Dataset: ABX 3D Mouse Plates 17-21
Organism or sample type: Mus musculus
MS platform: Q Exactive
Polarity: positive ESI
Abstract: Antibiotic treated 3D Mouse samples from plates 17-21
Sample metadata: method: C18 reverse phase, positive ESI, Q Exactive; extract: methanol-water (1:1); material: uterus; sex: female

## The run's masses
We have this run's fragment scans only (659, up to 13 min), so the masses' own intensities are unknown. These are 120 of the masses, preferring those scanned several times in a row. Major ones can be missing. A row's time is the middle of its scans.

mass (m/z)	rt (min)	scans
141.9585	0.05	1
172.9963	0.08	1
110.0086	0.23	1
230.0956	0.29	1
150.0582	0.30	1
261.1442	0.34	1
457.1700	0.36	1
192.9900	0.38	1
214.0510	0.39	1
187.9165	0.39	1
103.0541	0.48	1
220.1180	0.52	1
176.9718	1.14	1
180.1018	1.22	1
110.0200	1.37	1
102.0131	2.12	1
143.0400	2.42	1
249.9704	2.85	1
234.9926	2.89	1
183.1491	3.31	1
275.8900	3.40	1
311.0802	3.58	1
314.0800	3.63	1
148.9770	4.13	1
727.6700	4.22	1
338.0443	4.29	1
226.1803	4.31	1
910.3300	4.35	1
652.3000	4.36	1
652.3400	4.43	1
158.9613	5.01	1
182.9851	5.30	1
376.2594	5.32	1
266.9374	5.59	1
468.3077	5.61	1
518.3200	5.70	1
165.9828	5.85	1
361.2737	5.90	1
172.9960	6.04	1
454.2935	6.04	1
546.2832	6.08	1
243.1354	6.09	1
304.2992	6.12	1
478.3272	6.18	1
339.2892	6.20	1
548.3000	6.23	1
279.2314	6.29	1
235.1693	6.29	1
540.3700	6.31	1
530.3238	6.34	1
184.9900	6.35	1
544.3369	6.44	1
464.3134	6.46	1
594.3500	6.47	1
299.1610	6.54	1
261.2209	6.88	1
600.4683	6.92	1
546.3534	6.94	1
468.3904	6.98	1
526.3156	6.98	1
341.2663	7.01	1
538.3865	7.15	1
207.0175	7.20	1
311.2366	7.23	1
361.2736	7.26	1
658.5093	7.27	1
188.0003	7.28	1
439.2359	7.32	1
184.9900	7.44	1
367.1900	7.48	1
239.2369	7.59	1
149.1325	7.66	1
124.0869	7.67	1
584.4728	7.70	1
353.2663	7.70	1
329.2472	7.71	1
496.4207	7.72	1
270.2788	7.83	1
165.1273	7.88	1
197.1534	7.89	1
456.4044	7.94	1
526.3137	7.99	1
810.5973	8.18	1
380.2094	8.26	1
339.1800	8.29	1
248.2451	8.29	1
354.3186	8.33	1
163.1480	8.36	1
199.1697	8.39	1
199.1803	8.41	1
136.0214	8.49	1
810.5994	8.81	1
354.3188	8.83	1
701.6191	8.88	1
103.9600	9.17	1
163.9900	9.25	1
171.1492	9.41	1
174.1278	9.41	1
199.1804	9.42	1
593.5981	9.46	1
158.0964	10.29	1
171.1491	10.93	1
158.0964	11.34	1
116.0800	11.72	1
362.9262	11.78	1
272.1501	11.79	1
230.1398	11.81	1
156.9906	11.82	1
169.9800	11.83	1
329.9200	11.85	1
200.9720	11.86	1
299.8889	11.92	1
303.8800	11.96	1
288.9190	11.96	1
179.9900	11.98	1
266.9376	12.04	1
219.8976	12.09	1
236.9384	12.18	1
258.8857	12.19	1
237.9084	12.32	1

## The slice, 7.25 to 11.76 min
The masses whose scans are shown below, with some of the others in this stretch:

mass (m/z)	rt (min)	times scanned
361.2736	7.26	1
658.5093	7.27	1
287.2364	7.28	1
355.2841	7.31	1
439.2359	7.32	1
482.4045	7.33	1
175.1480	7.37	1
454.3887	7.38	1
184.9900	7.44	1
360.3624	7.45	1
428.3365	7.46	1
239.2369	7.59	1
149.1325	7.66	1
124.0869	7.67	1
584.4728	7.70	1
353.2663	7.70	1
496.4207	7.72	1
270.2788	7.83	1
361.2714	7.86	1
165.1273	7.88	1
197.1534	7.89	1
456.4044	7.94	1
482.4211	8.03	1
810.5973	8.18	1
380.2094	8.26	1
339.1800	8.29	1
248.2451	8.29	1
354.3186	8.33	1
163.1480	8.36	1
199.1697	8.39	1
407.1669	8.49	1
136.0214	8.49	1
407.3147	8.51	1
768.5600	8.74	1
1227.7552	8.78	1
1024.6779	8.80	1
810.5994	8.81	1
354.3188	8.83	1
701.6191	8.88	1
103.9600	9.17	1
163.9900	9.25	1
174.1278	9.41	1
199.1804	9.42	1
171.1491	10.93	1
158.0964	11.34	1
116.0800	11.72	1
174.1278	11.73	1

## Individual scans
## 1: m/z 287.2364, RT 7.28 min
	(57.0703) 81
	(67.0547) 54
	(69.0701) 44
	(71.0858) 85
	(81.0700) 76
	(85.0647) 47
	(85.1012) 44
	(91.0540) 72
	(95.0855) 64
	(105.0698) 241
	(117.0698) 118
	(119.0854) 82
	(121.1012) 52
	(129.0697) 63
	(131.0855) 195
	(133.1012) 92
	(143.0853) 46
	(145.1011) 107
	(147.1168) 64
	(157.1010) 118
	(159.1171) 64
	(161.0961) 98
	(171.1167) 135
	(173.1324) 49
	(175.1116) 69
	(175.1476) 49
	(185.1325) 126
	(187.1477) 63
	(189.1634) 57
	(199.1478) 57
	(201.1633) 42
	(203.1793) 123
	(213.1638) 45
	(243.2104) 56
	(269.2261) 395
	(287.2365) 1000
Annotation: Ion formula C20H31O+; adduct and structure open.

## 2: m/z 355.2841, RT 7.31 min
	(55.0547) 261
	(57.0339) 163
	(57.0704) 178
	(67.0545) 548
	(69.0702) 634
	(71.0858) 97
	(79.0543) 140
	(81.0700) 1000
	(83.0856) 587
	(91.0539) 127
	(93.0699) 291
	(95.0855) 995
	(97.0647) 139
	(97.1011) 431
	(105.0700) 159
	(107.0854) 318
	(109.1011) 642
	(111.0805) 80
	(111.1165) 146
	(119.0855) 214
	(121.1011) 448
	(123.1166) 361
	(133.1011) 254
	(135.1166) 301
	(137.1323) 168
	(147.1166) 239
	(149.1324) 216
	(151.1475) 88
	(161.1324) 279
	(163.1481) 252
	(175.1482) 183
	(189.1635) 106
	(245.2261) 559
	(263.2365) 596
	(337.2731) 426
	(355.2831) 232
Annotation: C21H39O4+; most likely C21H38O4 as [M+H]+. No structure assigned.

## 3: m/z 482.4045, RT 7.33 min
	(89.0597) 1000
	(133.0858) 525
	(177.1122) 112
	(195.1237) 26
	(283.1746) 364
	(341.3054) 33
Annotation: C25H56NO7+; most likely C25H52O7 as [M+NH4]+. No structure assigned. Class: Organooxygen compounds.
Structure candidates for C25H52O7 [M+NH4]+, most likely first:
  CCCCCCCCCCCCCOCCOCCOCCOCCOCCOCCO, p=0.28
  CCCCCCCCCCCC(C)OCCOCCOCCOCCOCCOCCO (in silico), p=0.06
  other, p=0.66

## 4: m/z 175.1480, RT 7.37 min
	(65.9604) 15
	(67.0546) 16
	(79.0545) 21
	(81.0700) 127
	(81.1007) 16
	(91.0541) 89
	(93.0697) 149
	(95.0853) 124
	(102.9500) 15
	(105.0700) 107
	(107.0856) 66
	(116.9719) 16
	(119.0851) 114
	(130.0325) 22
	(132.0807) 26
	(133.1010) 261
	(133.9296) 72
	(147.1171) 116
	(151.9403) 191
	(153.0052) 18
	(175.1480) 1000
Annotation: Ion formula C13H19+; adduct and structure open.

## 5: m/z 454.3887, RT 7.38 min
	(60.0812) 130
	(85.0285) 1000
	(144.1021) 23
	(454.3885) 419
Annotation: acylcarnitine; CAR 20:1; C27H51NO4; [M+H]+.

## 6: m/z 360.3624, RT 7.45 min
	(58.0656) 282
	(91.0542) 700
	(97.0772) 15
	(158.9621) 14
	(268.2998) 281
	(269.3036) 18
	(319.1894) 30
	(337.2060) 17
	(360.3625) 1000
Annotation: Ion formula C25H46N+; adduct and structure open.

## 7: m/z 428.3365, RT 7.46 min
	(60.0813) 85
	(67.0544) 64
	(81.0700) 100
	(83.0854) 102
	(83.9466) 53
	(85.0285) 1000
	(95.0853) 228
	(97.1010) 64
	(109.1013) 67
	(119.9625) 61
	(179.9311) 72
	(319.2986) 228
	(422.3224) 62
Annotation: acylcarnitine; CAR 17:1;O; C24H45NO5; [M+H]+.

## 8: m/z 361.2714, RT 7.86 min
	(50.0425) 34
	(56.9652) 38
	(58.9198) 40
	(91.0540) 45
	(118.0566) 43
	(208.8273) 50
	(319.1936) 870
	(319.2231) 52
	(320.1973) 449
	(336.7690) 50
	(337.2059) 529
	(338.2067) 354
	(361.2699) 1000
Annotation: Ion formula probably C21H38NaO3+. Another ion of the same compound would help confirm this. Much of the strong signal is not assigned to this ion.

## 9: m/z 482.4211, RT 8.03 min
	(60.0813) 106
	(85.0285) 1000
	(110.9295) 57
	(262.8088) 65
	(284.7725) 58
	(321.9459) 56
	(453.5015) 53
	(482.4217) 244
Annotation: Ion formula probably C29H56NO4+. This scan alone may not settle the call.

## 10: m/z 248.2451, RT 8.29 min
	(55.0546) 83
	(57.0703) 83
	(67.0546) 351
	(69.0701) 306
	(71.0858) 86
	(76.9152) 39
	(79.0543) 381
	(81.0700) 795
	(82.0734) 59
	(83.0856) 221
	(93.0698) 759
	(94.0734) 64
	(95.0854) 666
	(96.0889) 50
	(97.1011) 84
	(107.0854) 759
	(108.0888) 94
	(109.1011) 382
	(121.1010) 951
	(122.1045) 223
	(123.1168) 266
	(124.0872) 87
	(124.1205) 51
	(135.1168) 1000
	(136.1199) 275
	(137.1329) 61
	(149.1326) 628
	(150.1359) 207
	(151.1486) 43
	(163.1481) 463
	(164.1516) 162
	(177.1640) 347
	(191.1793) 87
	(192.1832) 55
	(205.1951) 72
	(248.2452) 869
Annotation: Ion formula probably C18H31+. The selected precursor is its M+1 isotope peak.

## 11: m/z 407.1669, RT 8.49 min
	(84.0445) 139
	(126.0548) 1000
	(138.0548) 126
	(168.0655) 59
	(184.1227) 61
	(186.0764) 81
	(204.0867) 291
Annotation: [M+H-H2O]+ of C16H28N2O11; best candidate, uncertain: NAGOS-2, CC(=O)NC1C(O)OC(CO)C(OC2OC(CO)C(O)C(O)C2NC(C)=O)C1O.
Structure candidates for C16H28N2O11 [M+H-H2O]+, most likely first:
  NAGOS-2, CC(=O)NC1C(O)OC(CO)C(OC2OC(CO)C(O)C(O)C2NC(C)=O)C1O, p=0.66
  GlcpNAc-(1->3)-GalpNAc, CC(=O)NC1C(OC2C(O)C(CO)OC(O)C2NC(C)=O)OC(CO)C(O)C1O, p=0.07
  CC(=O)NC1C(O)OC(COC2OC(CO)C(O)C(O)C2NC(C)=O)C(O)C1O, p=0.03
  other, p=0.24

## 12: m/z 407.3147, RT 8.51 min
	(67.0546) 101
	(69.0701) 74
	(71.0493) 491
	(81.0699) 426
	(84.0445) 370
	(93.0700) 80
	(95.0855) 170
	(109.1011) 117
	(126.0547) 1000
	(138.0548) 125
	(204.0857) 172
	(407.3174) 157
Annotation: Ion formula C25H43O4+; adduct and structure open. This scan alone may not settle the call. Much of the strong signal is not assigned to this ion.

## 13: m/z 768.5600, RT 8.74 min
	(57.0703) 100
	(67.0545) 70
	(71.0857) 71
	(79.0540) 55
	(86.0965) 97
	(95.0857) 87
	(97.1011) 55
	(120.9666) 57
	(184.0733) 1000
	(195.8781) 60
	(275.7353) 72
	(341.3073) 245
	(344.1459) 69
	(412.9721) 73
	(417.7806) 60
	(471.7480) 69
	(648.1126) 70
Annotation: By mass alone: 95.0857 C7H11+, 86.0965 C5H12N+, 71.0857 C5H11+, 67.0545 C5H7+, 57.0703 C4H9+.

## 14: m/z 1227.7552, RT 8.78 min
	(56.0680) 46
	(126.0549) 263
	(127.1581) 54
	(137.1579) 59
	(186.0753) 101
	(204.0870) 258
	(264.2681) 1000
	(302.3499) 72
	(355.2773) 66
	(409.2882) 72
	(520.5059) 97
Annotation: C60H111N2O23+; most likely C60H110N2O23 as [M+H]+. No structure assigned.
Structure candidates for C60H110N2O23 [M+H]+, most likely first:
  Gb4Cer d18:1/16:0, CCCCCCCCCCCCCC=CC(O)C(COC1OC(CO)C(OC2OC(CO)C(OC3OC(CO)C(O)C(OC4OC(CO)C(O)C(O)C4NC(C)=O)C3O)C(O)C2O)C(O)C1O)NC(=O)CCCCCCCCCCCCCCC, p=0.22
  iGb4Cer d18:1/16:0, CCCCCCCCCCCCCC=CC(O)C(COC1OC(CO)C(OC2OC(CO)C(O)C(OC3OC(CO)C(O)C(OC4OC(CO)C(O)C(O)C4NC(C)=O)C3O)C2O)C(O)C1O)NC(=O)CCCCCCCCCCCCCCC, p=0.04
  CCCCCCCCCCCCCC=CC(O)C(COC1OC(CO)C(OC2OC(CO)C(OC3OC(CO)C(O)C(O)C3NC(C)=O)C(OC3OC(CO)C(O)C(O)C3O)C2O)C(O)C1O)NC(=O)CCCCCCCCCCCCCCC, p=0.04
  CCCCCCCCCCCCCC=CC(O)C(COC1OC(CO)C(OC2OC(COC3OC(CO)C(O)C(O)C3NC(C)=O)C(O)C(OC3OC(CO)C(O)C(O)C3O)C2O)C(O)C1O)NC(=O)CCCCCCCCCCCCCCC, p=0.04
  other, p=0.66

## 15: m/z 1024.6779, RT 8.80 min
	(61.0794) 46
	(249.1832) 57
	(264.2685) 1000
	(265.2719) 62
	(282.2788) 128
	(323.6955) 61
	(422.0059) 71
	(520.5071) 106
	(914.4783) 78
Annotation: C52H98NO18+; most likely C52H97NO18 as [M+H]+. No structure assigned. Class: Sphingolipids.

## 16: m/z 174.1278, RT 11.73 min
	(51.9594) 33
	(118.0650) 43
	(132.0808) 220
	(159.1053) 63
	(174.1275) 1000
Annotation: [M+H]+ of C12H15N; best candidate, uncertain: 2,2,4-Trimethyl-1,2-dihydroquinoline, CC1=CC(C)(C)Nc2ccccc21.
Structure candidates for C12H15N [M+H]+, most likely first:
  2,2,4-Trimethyl-1,2-dihydroquinoline, CC1=CC(C)(C)Nc2ccccc21, p=0.66
  other, p=0.34

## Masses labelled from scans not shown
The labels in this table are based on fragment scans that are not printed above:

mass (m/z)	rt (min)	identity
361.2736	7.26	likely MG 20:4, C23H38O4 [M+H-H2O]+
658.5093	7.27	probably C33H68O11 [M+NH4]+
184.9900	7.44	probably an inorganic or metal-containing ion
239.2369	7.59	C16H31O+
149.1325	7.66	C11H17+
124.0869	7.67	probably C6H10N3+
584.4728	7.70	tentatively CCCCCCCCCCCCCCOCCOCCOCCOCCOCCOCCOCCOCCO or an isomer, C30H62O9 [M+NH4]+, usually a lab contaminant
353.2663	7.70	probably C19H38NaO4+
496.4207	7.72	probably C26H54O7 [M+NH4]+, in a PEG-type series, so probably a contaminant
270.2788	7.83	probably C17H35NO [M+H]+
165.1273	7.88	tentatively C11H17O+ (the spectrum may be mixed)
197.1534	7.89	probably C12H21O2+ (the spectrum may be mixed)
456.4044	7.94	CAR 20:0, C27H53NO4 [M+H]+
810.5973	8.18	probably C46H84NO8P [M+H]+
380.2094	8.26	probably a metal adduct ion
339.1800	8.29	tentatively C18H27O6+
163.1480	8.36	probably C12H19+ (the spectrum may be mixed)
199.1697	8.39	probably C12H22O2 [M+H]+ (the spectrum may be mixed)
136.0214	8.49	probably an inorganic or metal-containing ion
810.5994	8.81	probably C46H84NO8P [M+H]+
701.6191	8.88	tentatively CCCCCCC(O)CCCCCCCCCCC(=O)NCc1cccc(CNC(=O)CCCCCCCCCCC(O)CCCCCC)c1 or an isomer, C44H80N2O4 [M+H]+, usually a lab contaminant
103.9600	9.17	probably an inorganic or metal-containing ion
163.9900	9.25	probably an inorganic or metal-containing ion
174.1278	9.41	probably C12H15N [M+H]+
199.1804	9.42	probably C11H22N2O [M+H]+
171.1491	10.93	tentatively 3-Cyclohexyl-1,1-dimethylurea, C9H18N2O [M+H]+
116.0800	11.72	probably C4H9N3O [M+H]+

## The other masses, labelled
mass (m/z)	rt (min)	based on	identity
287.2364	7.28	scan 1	C20H31O+
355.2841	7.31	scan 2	probably C21H38O4 [M+H]+
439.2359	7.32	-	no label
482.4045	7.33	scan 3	probably C25H52O7 [M+NH4]+
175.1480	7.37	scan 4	C13H19+
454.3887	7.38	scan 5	CAR 20:1, C27H51NO4 [M+H]+
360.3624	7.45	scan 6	C25H46N+
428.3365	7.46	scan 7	CAR 17:1;O, C24H45NO5 [M+H]+
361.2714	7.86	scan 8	tentatively C21H38NaO3+ (the spectrum may be mixed)
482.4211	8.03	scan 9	tentatively C29H56NO4+
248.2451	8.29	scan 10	perhaps an isotope peak of C18H31+
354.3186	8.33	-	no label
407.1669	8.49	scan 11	tentatively NAGOS-2, C16H28N2O11 [M+H-H2O]+
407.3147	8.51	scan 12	probably C25H43O4+ (the spectrum may be mixed)
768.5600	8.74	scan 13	no label
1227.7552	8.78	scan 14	probably C60H110N2O23 [M+H]+
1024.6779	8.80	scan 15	probably C52H97NO18 [M+H]+
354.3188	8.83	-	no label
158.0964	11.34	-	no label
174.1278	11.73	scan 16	tentatively 2,2,4-Trimethyl-1,2-dihydroquinoline, C12H15N [M+H]+, usually a lab contaminant